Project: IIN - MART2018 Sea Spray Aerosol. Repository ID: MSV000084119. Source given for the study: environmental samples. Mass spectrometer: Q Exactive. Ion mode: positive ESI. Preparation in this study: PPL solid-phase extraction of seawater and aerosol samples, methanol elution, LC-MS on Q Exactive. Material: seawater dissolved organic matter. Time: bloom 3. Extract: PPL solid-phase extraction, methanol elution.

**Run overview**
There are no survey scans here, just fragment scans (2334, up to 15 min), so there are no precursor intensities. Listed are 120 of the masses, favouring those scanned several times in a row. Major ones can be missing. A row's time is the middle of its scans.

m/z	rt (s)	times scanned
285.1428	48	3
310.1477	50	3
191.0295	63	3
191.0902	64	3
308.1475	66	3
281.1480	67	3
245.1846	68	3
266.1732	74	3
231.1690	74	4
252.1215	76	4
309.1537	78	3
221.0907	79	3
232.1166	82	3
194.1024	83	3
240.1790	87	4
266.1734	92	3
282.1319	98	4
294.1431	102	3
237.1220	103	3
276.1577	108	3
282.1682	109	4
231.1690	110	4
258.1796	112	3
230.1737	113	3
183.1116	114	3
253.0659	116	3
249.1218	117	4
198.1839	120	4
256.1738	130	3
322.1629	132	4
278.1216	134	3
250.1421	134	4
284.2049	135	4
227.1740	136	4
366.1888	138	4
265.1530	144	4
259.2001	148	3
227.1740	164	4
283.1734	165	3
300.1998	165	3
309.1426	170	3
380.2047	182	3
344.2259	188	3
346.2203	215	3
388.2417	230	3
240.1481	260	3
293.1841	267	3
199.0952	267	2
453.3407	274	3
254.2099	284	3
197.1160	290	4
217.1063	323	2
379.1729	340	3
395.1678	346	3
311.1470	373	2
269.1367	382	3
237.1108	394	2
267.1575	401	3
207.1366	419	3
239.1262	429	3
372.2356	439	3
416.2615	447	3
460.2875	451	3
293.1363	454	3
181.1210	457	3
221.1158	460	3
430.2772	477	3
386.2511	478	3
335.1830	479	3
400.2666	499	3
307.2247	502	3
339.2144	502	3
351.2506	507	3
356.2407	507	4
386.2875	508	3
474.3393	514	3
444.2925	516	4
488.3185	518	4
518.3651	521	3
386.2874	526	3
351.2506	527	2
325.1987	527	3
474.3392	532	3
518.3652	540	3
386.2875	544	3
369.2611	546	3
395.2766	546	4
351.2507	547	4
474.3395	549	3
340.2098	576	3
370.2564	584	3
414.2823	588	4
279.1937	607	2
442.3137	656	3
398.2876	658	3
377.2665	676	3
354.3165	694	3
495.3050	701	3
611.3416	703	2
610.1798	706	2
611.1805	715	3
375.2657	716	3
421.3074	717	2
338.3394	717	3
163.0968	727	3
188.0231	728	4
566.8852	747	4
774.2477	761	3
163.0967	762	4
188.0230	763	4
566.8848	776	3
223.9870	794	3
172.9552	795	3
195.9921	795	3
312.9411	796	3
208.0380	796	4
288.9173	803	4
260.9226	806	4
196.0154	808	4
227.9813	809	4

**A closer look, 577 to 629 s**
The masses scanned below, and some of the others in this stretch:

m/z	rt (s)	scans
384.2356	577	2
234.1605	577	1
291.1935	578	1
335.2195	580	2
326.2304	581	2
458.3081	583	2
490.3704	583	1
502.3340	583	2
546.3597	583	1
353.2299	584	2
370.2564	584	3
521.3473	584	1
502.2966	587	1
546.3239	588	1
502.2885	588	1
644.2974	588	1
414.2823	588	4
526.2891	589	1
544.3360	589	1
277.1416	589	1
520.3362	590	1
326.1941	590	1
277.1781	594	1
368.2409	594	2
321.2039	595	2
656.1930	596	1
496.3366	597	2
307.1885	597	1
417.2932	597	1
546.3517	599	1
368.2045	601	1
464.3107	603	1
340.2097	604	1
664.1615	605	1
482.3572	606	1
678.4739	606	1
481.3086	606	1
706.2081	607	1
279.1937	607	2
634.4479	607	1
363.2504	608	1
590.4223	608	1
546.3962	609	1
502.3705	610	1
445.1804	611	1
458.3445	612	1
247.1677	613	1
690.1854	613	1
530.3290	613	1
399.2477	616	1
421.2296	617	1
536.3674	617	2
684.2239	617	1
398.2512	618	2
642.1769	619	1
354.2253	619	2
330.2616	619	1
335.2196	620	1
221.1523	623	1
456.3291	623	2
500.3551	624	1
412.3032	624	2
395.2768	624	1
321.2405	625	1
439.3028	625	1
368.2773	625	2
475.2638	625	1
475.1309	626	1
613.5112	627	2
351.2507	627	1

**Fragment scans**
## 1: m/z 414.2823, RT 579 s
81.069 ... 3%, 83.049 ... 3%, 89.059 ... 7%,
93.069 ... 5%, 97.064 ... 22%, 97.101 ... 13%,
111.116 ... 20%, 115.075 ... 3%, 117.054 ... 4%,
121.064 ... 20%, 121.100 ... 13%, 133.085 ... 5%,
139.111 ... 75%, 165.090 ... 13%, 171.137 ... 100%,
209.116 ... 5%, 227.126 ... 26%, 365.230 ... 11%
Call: The ion is C22H40NO6+. Estimated probability 1.00.
Peak assignments: m/z 93.069 C7H9+; m/z 97.064 C6H9O+; m/z 97.101 C7H13+; m/z 111.116 C8H15+; m/z 121.064 C8H9O+; m/z 121.100 C9H13+; m/z 139.111 C9H15O+; m/z 165.090 C10H13O2+; m/z 171.137 C10H19O2+; m/z 209.116 C12H17O3+; m/z 227.126 C12H19O4+ (loss of C10H21NO2); m/z 365.230 C21H33O5+

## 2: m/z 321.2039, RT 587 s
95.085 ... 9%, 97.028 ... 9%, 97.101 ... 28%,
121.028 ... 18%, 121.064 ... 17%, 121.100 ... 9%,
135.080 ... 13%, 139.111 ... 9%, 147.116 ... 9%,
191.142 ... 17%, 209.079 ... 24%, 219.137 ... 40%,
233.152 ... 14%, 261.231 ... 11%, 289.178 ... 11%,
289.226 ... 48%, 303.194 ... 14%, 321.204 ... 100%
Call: The ion is C19H29O4+. Estimated probability 0.99.
Peak assignments: m/z 95.085 C7H11+; m/z 97.028 C5H5O2+; m/z 97.101 C7H13+; m/z 121.028 C7H5O2+; m/z 121.064 C8H9O+; m/z 121.100 C9H13+; m/z 135.080 C9H11O+ (loss of C10H18O3); m/z 139.111 C9H15O+ (loss of C10H14O3); m/z 147.116 C11H15+ (loss of C8H14O4); m/z 191.142 C13H19O+ (loss of C6H10O3); m/z 209.079 C11H13O4+ (loss of C8H16); m/z 219.137 C14H19O2+ (loss of C5H10O2); m/z 233.152 C15H21O2+ (loss of C4H8O2); m/z 289.178 C18H25O3+ (loss of CH4O); m/z 303.194 C19H27O3+ (loss of H2O); m/z 321.204 precursor

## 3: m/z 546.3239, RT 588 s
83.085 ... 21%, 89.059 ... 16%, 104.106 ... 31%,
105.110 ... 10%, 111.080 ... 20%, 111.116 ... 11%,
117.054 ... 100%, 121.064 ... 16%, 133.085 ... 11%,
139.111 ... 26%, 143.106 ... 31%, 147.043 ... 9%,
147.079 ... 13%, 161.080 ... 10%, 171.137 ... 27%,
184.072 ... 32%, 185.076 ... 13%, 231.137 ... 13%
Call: Fragments with one fitting formula: 171.137 C10H19O2+, 161.080 C7H13O4+, 143.106 C8H15O2+, 139.111 C9H15O+, 133.085 C6H13O3+, 121.064 C8H9O+, 117.054 C5H9O3+, 111.116 C8H15+, 111.080 C7H11O+, 104.106 C5H14NO+, 89.059 C4H9O2+, 83.085 C6H11+. Commonly read as 104.106 (choline), 89.059 (polyethylene glycol unit), though other structures fit.

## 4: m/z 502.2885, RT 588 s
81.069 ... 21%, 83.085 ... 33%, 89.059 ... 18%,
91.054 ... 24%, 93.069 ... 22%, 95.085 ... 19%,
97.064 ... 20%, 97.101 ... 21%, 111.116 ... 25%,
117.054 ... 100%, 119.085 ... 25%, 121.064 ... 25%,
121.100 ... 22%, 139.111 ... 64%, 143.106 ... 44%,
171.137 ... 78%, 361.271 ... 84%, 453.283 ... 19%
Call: LPE 20:4, C25H44NO7P, [M+H]+; lysophosphatidylethanolamine by its class-specific fragments.
Peak assignments: m/z 81.069 C6H9+; m/z 83.085 C6H11+; m/z 91.054 C7H7+; m/z 93.069 C7H9+; m/z 95.085 C7H11+; m/z 97.064 C6H9O+; m/z 97.101 C7H13+; m/z 111.116 C8H15+; m/z 117.054 C5H9O3+; m/z 119.085 C9H11+; m/z 121.064 C8H9O+; m/z 121.100 C9H13+; m/z 139.111 C9H15O+; m/z 143.106 C8H15O2+; m/z 171.137 C10H19O2+; m/z 361.271 C23H37O3+ (loss of C2H8NO4P)

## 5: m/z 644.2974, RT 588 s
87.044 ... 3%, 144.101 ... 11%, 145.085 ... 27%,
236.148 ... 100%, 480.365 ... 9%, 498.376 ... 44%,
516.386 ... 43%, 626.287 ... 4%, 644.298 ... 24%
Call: Fragments with one fitting formula: 145.085 C7H13O3+, 144.101 C7H14NO2+.

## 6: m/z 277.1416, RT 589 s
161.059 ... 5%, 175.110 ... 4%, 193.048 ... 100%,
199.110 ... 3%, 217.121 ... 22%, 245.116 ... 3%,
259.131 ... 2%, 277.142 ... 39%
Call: The ion is C16H21O4+. Estimated probability 0.98.
Peak assignments: m/z 161.059 C10H9O2+ (loss of C6H12O2); m/z 193.048 C10H9O4+ (loss of C6H12); m/z 217.121 C14H17O2+ (loss of C2H4O2); m/z 277.142 precursor

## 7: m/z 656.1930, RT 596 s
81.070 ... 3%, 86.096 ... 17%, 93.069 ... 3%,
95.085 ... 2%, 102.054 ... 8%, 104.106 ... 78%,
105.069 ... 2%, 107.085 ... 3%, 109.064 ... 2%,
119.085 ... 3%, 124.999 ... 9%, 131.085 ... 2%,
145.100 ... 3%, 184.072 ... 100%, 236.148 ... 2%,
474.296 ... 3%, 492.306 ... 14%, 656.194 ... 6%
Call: Fragments with one fitting formula: 104.106 C5H14NO+, 102.054 C4H8NO2+, 86.096 C5H12N+. Commonly read as 104.106 (choline), though other structures fit. Candidate ion formulas, none certain: C32H34NO14+ 0.58.

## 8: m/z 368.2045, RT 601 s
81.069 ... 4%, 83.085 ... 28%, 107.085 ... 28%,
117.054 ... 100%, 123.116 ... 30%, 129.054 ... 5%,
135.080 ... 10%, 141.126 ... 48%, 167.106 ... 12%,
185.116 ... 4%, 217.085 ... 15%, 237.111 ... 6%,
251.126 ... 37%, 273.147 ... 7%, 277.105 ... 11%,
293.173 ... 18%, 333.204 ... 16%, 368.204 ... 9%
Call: Best ion formula, uncertain: C19H30NO6+. Estimated probability 0.88.
Peak assignments: m/z 83.085 C6H11+; m/z 107.085 C8H11+; m/z 117.054 C5H9O3+; m/z 123.116 C9H15+; m/z 129.054 C6H9O3+; m/z 135.080 C9H11O+; m/z 141.126 C9H17O+; m/z 167.106 C10H15O2+; m/z 185.116 C10H17O3+ (loss of C9H13NO3); m/z 237.111 C13H17O4+ (loss of C6H13NO2); m/z 251.126 C14H19O4+ (loss of C5H11NO2); m/z 273.147 C17H21O3+; m/z 293.173 C17H25O4+ (loss of C2H5NO2); m/z 368.204 precursor

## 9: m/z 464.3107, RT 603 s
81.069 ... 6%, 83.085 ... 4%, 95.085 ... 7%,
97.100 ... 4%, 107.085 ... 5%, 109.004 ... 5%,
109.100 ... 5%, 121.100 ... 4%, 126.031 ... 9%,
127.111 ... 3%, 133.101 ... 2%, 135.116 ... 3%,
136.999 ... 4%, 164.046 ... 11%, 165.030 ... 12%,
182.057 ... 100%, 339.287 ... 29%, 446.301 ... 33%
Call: Best ion formula, uncertain: C23H47NO6P+. Estimated probability 0.80.
Peak assignments: m/z 81.069 C6H9+; m/z 83.085 C6H11+; m/z 95.085 C7H11+; m/z 107.085 C8H11+; m/z 109.004 C2H6O3P+; m/z 109.100 C8H13+; m/z 121.100 C9H13+; m/z 126.031 C2H9NO3P+; m/z 136.999 C3H6O4P+; m/z 164.046 C5H11NO3P+; m/z 165.030 C5H10O4P+; m/z 182.057 C5H13NO4P+; m/z 339.287 C21H39O3+ (loss of C2H8NO3P); m/z 446.301 C23H45NO5P+ (loss of H2O)

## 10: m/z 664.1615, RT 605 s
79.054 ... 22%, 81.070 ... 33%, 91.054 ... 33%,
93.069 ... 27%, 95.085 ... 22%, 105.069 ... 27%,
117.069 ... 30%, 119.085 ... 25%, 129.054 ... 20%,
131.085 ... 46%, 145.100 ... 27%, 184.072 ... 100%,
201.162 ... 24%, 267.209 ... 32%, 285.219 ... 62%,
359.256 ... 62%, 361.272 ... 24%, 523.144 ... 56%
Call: Neutral losses: C2H8NO4P to 523.144. Fragments with one fitting formula: 145.100 C11H13+, 131.085 C10H11+, 129.054 C6H9O3+, 119.085 C9H11+, 117.069 C9H9+, 105.069 C8H9+, 95.085 C7H11+, 93.069 C7H9+, 91.054 C7H7+, 81.070 C6H9+, 79.054 C6H7+. Commonly read as 91.054 (benzyl or tropylium), though other structures fit.

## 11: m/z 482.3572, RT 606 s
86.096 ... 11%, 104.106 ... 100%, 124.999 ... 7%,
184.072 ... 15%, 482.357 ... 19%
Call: Probably LPC O-16:0, C24H52NO6P, as [M+H]+. Estimated probability 0.84.
Peak assignments: m/z 86.096 C5H12N+; m/z 104.106 C5H14NO+; m/z 124.999 C2H6O4P+; m/z 184.072 C5H15NO4P+; m/z 482.357 precursor

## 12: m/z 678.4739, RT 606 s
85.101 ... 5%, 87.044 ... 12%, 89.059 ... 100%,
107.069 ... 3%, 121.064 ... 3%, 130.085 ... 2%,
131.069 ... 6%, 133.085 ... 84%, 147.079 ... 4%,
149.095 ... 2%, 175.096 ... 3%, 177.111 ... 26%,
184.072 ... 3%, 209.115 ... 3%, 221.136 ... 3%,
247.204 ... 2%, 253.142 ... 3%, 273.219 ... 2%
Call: [M+NH4]+ of C35H64O11; a weak lead is CCCCCCCCCc1ccc(OCCOCCOCCOCCOCCOCCOCCOCCOCCOCCO)cc1 or something close to it. Estimated probability 0.52.
Chance of each structure for C35H64O11 [M+NH4]+: CCCCCCCCCc1ccc(OCCOCCOCCOCCOCCOCCOCCOCCOCCOCCO)cc1: 0.17; CCCCCCC(C)(C)c1ccc(OCCOCCOCCOCCOCCOCCOCCOCCOCCOCCO)cc1: 0.14; CC(C)CC(C)CC(C)c1ccc(OCCOCCOCCOCCOCCOCCOCCOCCOCCOCCO)cc1: 0.06; none of these: 0.63
Peak assignments: m/z 85.101 C6H13+; m/z 87.044 C4H7O2+; m/z 89.059 C4H9O2+; m/z 131.069 C6H11O3+; m/z 133.085 C6H13O3+; m/z 147.079 C10H11O+; m/z 177.111 C8H17O4+

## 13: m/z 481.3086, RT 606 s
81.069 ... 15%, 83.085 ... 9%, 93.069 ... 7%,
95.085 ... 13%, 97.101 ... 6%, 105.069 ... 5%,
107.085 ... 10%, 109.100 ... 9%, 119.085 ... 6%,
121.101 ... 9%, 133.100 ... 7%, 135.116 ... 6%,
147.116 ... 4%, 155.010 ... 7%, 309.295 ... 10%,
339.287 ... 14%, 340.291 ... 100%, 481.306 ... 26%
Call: Neutral losses: C2H8NO4P to 340.291. Fragments with one fitting formula: 135.116 C10H15+, 133.100 C10H13+, 121.101 C9H13+, 119.085 C9H11+, 109.100 C8H13+, 107.085 C8H11+, 97.101 C7H13+, 95.085 C7H11+, 93.069 C7H9+, 83.085 C6H11+, 81.069 C6H9+.

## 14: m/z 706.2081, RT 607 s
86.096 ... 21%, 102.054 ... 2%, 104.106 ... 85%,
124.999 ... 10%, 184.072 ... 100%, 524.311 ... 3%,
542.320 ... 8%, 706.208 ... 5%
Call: Fragments with one fitting formula: 104.106 C5H14NO+, 86.096 C5H12N+. Commonly read as 104.106 (choline), though other structures fit.

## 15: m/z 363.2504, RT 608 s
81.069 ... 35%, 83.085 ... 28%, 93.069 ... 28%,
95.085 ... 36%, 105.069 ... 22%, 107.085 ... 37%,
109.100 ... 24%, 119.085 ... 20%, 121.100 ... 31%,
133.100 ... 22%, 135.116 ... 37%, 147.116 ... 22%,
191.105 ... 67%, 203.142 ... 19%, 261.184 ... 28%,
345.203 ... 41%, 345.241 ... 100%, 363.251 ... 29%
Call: Best ion formula, uncertain: C22H35O4+. Another ion of the same compound would help confirm this. Estimated probability 0.74.
Peak assignments: m/z 81.069 C6H9+; m/z 83.085 C6H11+; m/z 93.069 C7H9+; m/z 95.085 C7H11+; m/z 105.069 C8H9+; m/z 107.085 C8H11+; m/z 109.100 C8H13+; m/z 119.085 C9H11+; m/z 121.100 C9H13+; m/z 133.100 C10H13+; m/z 135.116 C10H15+; m/z 147.116 C11H15+; m/z 191.105 C12H15O2+ (loss of C10H20O2); m/z 203.142 C14H19O+ (loss of C8H16O3); m/z 261.184 C17H25O2+ (loss of C5H10O2); m/z 345.241 C22H33O3+ (loss of H2O); m/z 363.251 precursor

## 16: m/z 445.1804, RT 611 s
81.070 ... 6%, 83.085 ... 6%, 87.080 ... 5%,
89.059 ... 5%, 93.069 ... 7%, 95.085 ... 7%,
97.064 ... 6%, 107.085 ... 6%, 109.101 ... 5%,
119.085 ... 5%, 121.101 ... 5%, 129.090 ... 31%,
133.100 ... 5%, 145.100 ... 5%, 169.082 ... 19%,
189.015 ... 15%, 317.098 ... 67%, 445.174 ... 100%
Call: Fragments with one fitting formula: 145.100 C11H13+, 133.100 C10H13+, 129.090 C7H13O2+, 121.101 C9H13+, 119.085 C9H11+, 109.101 C8H13+, 107.085 C8H11+, 97.064 C6H9O+, 95.085 C7H11+, 93.069 C7H9+, 89.059 C4H9O2+, 87.080 C5H11O+, 83.085 C6H11+, 81.070 C6H9+. Candidate ion formulas, none certain: C22H30NaO8+ 0.11.

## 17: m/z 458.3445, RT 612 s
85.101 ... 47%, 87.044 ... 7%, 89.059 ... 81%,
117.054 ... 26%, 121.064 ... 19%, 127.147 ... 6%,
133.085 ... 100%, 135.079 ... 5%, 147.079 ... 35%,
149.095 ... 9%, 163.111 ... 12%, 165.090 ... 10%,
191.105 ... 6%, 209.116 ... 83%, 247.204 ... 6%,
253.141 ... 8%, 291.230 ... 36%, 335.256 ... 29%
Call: [M+NH4]+ of C25H44O6; a weak lead is CCCCCCCCCc1ccc(OCCOCCOCCOCCOCCO)cc1 or something close to it. Estimated probability 0.52. Likely class: Benzene and substituted derivatives.
Chance of each structure for C25H44O6 [M+NH4]+: CCCCCCCCCc1ccc(OCCOCCOCCOCCOCCO)cc1: 0.34; CCCCCCC(C)(C)c1ccc(OCCOCCOCCOCCOCCO)cc1: 0.27; none of these: 0.39
Peak assignments: m/z 85.101 C6H13+; m/z 87.044 C4H7O2+; m/z 117.054 C5H9O3+; m/z 121.064 C8H9O+; m/z 127.147 C9H19+; m/z 135.079 C9H11O+; m/z 147.079 C10H11O+; m/z 149.095 C10H13O+; m/z 163.111 C11H15O+; m/z 165.090 C10H13O2+; m/z 191.105 C12H15O2+; m/z 209.116 C12H17O3+; m/z 247.204 C17H27O+

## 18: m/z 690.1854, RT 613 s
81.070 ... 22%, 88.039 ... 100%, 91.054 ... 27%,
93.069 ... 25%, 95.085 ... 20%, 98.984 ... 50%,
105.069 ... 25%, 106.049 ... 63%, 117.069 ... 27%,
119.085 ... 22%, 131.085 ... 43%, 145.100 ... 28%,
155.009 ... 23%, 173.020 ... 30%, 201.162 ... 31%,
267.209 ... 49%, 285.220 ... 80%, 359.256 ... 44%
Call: Fragments with one fitting formula: 145.100 C11H13+, 131.085 C10H11+, 119.085 C9H11+, 117.069 C9H9+, 106.049 C3H8NO3+, 105.069 C8H9+, 95.085 C7H11+, 93.069 C7H9+, 91.054 C7H7+, 88.039 C3H6NO2+, 81.070 C6H9+. Commonly read as 91.054 (benzyl or tropylium), though other structures fit. Candidate ion formulas, none certain: C23H41NNaO19S+ 0.26.

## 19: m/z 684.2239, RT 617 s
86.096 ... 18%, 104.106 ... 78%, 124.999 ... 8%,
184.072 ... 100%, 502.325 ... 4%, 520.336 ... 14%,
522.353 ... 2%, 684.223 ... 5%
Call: Fragments with one fitting formula: 104.106 C5H14NO+, 86.096 C5H12N+. Commonly read as 104.106 (choline), though other structures fit.

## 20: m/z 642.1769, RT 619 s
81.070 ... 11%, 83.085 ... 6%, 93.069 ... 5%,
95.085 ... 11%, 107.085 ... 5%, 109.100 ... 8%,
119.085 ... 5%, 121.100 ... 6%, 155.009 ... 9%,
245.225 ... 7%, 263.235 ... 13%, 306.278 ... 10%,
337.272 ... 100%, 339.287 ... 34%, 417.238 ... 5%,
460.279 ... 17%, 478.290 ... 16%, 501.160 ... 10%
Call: Neutral losses: C2H8NO4P to 501.160. Fragments with one fitting formula: 121.100 C9H13+, 109.100 C8H13+, 95.085 C7H11+, 93.069 C7H9+, 83.085 C6H11+, 81.070 C6H9+.

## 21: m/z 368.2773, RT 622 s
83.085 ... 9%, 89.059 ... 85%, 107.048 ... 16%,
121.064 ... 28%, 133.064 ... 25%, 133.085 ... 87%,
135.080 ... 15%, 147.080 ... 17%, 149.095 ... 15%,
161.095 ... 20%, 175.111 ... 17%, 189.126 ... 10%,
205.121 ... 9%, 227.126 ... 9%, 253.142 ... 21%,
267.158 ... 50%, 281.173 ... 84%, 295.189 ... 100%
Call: Likely formula C21H34O4 ([M+NH4]+, ion C21H38NO4+). Estimated probability 0.99.
Peak assignments: m/z 83.085 C6H11+; m/z 107.048 C7H7O+; m/z 121.064 C8H9O+; m/z 133.064 C9H9O+; m/z 135.080 C9H11O+; m/z 147.080 C10H11O+; m/z 149.095 C10H13O+; m/z 161.095 C11H13O+; m/z 175.111 C12H15O+; m/z 189.126 C13H17O+; m/z 227.126 C12H19O4+ (loss of C9H19N); m/z 253.142 C14H21O4+ (loss of C7H17N); m/z 267.158 C15H23O4+ (loss of C6H15N); m/z 281.173 C16H25O4+ (loss of C5H13N); m/z 295.189 C17H27O4+ (loss of C4H11N)

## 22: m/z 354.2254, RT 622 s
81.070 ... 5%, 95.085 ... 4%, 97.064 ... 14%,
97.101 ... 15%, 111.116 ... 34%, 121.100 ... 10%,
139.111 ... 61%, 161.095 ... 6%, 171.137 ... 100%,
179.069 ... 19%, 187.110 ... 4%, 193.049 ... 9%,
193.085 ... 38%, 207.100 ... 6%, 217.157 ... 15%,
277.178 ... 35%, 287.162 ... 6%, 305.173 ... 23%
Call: The ion is C19H32NO5+. Estimated probability 0.99.
Peak assignments: m/z 81.070 C6H9+; m/z 95.085 C7H11+; m/z 97.064 C6H9O+; m/z 97.101 C7H13+; m/z 111.116 C8H15+; m/z 121.100 C9H13+; m/z 139.111 C9H15O+; m/z 161.095 C11H13O+ (loss of C8H19NO4); m/z 171.137 C10H19O2+ (loss of C9H13NO3); m/z 179.069 C10H11O3+ (loss of C9H21NO2); m/z 193.049 C10H9O4+; m/z 193.085 C11H13O3+ (loss of C8H19NO2); m/z 207.100 C12H15O3+ (loss of C7H17NO2); m/z 217.157 C15H21O+ (loss of C4H11NO4); m/z 277.178 C17H25O3+ (loss of C2H7NO2); m/z 287.162 C18H23O3+; m/z 305.173 C18H25O4+

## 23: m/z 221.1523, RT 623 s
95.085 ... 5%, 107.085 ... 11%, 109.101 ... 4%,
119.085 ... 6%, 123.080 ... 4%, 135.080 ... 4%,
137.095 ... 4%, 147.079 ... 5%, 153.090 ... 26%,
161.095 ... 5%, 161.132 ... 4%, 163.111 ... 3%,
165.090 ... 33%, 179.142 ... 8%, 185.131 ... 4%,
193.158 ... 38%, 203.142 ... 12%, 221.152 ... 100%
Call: Likely formula C14H20O2 ([M+H]+, ion C14H21O2+). Estimated probability 0.95.
Peak assignments: m/z 95.085 C7H11+ (loss of C7H10O2); m/z 107.085 C8H11+ (loss of C6H10O2); m/z 109.101 C8H13+ (loss of C6H8O2); m/z 119.085 C9H11+ (loss of C5H10O2); m/z 123.080 C8H11O+ (loss of C6H10O); m/z 135.080 C9H11O+ (loss of C5H10O); m/z 137.095 C9H13O+ (loss of C5H8O); m/z 147.079 C10H11O+ (loss of C4H10O); m/z 153.090 C9H13O2+ (loss of C5H8); m/z 161.095 C11H13O+ (loss of C3H8O); m/z 161.132 C12H17+ (loss of C2H4O2); m/z 163.111 C11H15O+ (loss of C3H6O); m/z 165.090 C10H13O2+ (loss of C4H8); m/z 179.142 C12H19O+ (loss of C2H2O); m/z 185.131 C14H17+ (loss of 2 H2O); m/z 193.158 C13H21O+ (loss of CO); m/z 203.142 C14H19O+ (loss of H2O); m/z 221.152 precursor

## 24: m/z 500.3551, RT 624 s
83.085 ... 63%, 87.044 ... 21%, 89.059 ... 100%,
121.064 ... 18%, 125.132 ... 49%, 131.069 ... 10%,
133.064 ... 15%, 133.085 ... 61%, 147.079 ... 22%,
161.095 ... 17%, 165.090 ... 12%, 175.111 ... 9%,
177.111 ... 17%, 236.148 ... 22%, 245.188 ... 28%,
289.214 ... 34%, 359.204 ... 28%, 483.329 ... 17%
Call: The ion is C27H50NO7+. Estimated probability 0.99. Likely class: Benzene and substituted derivatives.
Peak assignments: m/z 83.085 C6H11+; m/z 87.044 C4H7O2+; m/z 121.064 C8H9O+; m/z 125.132 C9H17+; m/z 131.069 C6H11O3+; m/z 133.064 C9H9O+; m/z 147.079 C10H11O+; m/z 161.095 C11H13O+; m/z 165.090 C10H13O2+; m/z 175.111 C12H15O+; m/z 236.148 C10H22NO5+; m/z 245.188 C17H25O+; m/z 359.204 C18H31O7+ (loss of C9H19N); m/z 483.329 C27H47O7+ (loss of NH3)

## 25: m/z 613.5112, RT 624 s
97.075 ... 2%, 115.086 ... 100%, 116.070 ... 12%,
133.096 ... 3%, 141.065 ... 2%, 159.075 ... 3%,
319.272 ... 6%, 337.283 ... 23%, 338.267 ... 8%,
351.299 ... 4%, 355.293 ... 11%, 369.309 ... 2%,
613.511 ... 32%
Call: Likely formula C35H68N2O6 ([M+H]+, ion C35H69N2O6+). Estimated probability 0.97. Likely class: Carboxylic acids and derivatives.
Chance of each structure for C35H68N2O6 [M+H]+: CC(C)CCCCCCCCCC(O)CC(=O)OC(CCCCCCCCCC(C)C)CC(=O)NC(CCCN)C(=O)O (in silico): 0.13; none of these: 0.87
Peak assignments: m/z 115.086 C5H11N2O+; m/z 116.070 C5H10NO2+; m/z 319.272 C20H35N2O+; m/z 337.283 C20H37N2O2+; m/z 338.267 C20H36NO3+; m/z 351.299 C21H39N2O2+; m/z 355.293 C20H39N2O3+; m/z 613.511 precursor

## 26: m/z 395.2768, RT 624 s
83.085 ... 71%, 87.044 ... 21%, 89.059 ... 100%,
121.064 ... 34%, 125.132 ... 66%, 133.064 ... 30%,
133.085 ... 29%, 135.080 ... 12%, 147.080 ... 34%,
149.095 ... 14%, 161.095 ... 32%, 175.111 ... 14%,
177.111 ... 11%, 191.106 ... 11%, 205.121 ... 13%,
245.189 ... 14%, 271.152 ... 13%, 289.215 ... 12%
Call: The ion is C23H39O5+. Estimated probability 0.97.
Peak assignments: m/z 83.085 C6H11+; m/z 87.044 C4H7O2+; m/z 121.064 C8H9O+; m/z 125.132 C9H17+; m/z 133.064 C9H9O+; m/z 135.080 C9H11O+; m/z 147.080 C10H11O+; m/z 149.095 C10H13O+; m/z 161.095 C11H13O+; m/z 175.111 C12H15O+; m/z 191.106 C12H15O2+; m/z 205.121 C13H17O2+ (loss of C10H22O3); m/z 245.189 C17H25O+ (loss of C6H14O4); m/z 271.152 C14H23O5+ (loss of C9H16); m/z 289.215 C19H29O2+ (loss of C4H10O3)

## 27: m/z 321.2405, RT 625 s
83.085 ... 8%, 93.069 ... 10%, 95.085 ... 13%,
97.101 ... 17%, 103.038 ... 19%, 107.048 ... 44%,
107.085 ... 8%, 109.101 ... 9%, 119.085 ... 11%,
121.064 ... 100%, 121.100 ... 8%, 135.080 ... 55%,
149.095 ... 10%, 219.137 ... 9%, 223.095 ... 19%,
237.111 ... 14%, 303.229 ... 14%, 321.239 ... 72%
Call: The ion is C20H33O3+. Estimated probability 0.99.
Peak assignments: m/z 83.085 C6H11+; m/z 93.069 C7H9+; m/z 95.085 C7H11+; m/z 97.101 C7H13+; m/z 103.038 C4H7O3+; m/z 107.048 C7H7O+; m/z 107.085 C8H11+; m/z 109.101 C8H13+; m/z 119.085 C9H11+; m/z 121.064 C8H9O+; m/z 121.100 C9H13+; m/z 135.080 C9H11O+ (loss of C11H22O2); m/z 149.095 C10H13O+ (loss of C10H20O2); m/z 219.137 C14H19O2+ (loss of C6H14O); m/z 303.229 C20H31O2+ (loss of H2O); m/z 321.239 precursor

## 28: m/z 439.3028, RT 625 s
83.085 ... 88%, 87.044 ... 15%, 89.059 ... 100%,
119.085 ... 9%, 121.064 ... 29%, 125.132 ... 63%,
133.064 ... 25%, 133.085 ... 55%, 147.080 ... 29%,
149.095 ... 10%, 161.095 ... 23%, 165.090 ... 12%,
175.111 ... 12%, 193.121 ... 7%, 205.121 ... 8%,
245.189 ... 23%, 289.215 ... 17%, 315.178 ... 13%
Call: The ion is C25H43O6+. Estimated probability 0.99.
Peak assignments: m/z 83.085 C6H11+; m/z 87.044 C4H7O2+; m/z 119.085 C9H11+; m/z 121.064 C8H9O+; m/z 125.132 C9H17+; m/z 133.064 C9H9O+; m/z 147.080 C10H11O+; m/z 149.095 C10H13O+; m/z 161.095 C11H13O+; m/z 165.090 C10H13O2+; m/z 175.111 C12H15O+; m/z 193.121 C12H17O2+; m/z 205.121 C13H17O2+; m/z 245.189 C17H25O+ (loss of C8H18O5); m/z 289.215 C19H29O2+ (loss of C6H14O4); m/z 315.178 C16H27O6+ (loss of C9H16)

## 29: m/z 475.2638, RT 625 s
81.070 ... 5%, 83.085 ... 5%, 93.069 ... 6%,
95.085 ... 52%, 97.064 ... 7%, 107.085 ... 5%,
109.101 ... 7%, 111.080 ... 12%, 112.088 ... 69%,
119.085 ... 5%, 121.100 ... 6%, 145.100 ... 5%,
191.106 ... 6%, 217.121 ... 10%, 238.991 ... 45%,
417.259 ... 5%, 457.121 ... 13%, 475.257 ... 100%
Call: Fragments with one fitting formula: 145.100 C11H13+, 121.100 C9H13+, 119.085 C9H11+, 111.080 C7H11O+, 109.101 C8H13+, 107.085 C8H11+, 97.064 C6H9O+, 95.085 C7H11+, 93.069 C7H9+, 83.085 C6H11+, 81.070 C6H9+.

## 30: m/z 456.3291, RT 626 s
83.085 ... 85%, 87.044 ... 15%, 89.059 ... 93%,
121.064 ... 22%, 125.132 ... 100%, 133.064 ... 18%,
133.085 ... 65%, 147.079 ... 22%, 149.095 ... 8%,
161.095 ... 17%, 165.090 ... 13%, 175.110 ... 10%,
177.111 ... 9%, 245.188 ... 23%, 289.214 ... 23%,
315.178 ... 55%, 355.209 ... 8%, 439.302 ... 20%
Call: Likely formula C25H42O6 ([M+NH4]+, ion C25H46NO6+). Estimated probability 0.99. Likely class: Benzene and substituted derivatives.
Peak assignments: m/z 83.085 C6H11+; m/z 87.044 C4H7O2+; m/z 121.064 C8H9O+; m/z 125.132 C9H17+; m/z 133.064 C9H9O+; m/z 147.079 C10H11O+; m/z 149.095 C10H13O+; m/z 161.095 C11H13O+; m/z 165.090 C10H13O2+; m/z 175.110 C12H15O+; m/z 245.188 C17H25O+; m/z 315.178 C16H27O6+ (loss of C9H19N); m/z 355.209 C19H31O6+ (loss of C6H15N); m/z 439.302 C25H43O6+ (loss of NH3)

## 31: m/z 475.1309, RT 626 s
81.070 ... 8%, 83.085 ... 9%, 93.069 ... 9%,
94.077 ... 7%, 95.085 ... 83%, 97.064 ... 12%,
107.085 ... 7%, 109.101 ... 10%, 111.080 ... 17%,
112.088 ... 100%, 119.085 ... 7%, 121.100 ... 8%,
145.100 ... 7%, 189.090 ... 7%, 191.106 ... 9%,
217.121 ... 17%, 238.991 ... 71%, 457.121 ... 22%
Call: Neutral losses: H2O to 457.121. Candidate ion formulas, none certain: C22H23N2O10+ 0.53. The first would be C22H22N2O10 as [M+H]+. If C22H23N2O10+: peaks explained: 457.121 C22H21N2O9+, 217.121 C14H17O2+, 191.106 C12H15O2+, 189.090 C12H13O2+, 145.100 C11H13+, 121.100 C9H13+, 119.085 C9H11+, 111.080 C7H11O+, 109.101 C8H13+, 107.085 C8H11+, 97.064 C6H9O+, 95.085 C7H11+, 93.069 C7H9+, 83.085 C6H11+, 81.070 C6H9+.

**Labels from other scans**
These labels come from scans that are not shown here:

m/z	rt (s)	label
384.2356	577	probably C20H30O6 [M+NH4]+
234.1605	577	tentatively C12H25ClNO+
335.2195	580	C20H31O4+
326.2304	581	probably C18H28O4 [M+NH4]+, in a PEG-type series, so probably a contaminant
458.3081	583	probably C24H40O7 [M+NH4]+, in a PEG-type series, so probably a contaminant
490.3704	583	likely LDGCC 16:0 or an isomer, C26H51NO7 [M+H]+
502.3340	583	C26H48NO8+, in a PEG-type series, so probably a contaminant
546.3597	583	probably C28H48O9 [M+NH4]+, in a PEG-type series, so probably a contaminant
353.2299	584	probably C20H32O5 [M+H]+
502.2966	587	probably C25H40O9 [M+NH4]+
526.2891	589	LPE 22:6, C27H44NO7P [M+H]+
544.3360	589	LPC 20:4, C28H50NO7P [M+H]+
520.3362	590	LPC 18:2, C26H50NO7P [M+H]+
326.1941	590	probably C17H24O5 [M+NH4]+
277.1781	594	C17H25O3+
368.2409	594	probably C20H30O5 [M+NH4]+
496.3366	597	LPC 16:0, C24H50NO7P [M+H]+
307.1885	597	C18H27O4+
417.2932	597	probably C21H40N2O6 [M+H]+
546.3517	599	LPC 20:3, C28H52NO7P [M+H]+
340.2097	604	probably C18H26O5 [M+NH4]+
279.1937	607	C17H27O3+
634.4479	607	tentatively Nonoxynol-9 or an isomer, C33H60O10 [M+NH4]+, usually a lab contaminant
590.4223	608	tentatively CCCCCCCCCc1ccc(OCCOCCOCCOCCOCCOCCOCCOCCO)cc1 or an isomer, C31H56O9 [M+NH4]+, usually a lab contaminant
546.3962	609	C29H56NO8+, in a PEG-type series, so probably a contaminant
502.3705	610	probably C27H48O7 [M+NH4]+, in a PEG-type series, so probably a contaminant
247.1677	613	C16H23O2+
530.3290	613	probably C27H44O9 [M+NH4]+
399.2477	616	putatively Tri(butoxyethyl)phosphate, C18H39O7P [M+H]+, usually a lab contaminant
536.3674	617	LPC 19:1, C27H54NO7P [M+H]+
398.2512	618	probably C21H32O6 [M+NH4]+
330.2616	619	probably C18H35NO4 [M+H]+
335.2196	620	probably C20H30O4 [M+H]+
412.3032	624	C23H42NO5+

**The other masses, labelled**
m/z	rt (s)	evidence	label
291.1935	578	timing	probably [M+H-H2O]+ of the molecule that gives 326.2304 (C18H28O4), in a PEG-type series, so probably a contaminant
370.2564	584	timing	probably [M+NH4]+ of the molecule that gives 353.2299 (C20H32O5)
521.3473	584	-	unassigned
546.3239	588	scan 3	unassigned
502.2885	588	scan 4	LPE 20:4, C25H44NO7P [M+H]+
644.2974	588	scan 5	unassigned
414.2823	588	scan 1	C22H40NO6+, in a PEG-type series, so probably a contaminant
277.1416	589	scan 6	C16H21O4+
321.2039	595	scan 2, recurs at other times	C19H29O4+ (perhaps background, or a peak's tail)
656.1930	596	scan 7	unassigned
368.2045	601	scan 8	tentatively C19H30NO6+
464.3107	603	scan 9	tentatively C23H47NO6P+
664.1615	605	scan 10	unassigned
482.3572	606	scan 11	likely LPC O-16:0, C24H52NO6P [M+H]+
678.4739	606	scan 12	tentatively CCCCCCCCCc1ccc(OCCOCCOCCOCCOCCOCCOCCOCCOCCOCCO)cc1 or an isomer, C35H64O11 [M+NH4]+, usually a lab contaminant
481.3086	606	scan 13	unassigned
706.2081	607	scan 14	unassigned
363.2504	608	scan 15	tentatively C22H35O4+
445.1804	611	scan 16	unassigned
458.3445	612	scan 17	tentatively CCCCCCCCCc1ccc(OCCOCCOCCOCCOCCO)cc1 or an isomer, C25H44O6 [M+NH4]+, usually a lab contaminant
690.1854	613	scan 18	unassigned
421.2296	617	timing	probably [M+Na]+ of the molecule that gives 399.2477 (putatively Tri(butoxyethyl)phosphate), usually a lab contaminant
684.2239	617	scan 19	unassigned
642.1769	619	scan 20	unassigned
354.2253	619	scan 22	C19H32NO5+
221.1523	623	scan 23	probably C14H20O2 [M+H]+
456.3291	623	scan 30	probably C25H42O6 [M+NH4]+
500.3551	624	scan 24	C27H50NO7+
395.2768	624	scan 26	C23H39O5+
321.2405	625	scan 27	C20H33O3+
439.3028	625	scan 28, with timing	probably [M+H]+ of the molecule that gives 456.3291 (C25H42O6)
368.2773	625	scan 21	probably C21H34O4 [M+NH4]+
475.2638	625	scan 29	unassigned
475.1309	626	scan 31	unassigned
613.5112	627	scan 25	probably C35H68N2O6 [M+H]+
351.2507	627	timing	probably [M+H]+ of the molecule that gives 368.2773 (C21H34O4)

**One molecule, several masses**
- At 581 s, 2 masses probably come from one molecule, C18H28O4, in a PEG-type series, so probably a contaminant: 326.2304 [M+NH4]+ and 291.1935 [M+H-H2O]+.
- At 584 s, 2 masses probably come from one molecule, C20H32O5: 353.2299 [M+H]+ and 370.2564 [M+NH4]+.
- At 616 s, 2 masses probably come from one molecule, putatively Tri(butoxyethyl)phosphate (C18H39O7P), usually a lab contaminant: 399.2477 [M+H]+ and 421.2296 [M+Na]+.
- At 623 s, 2 masses probably come from one molecule, C25H42O6: 456.3291 [M+NH4]+ and 439.3028 [M+H]+.
- At 625 s, 2 masses probably come from one molecule, C21H34O4: 368.2773 [M+NH4]+ and 351.2507 [M+H]+.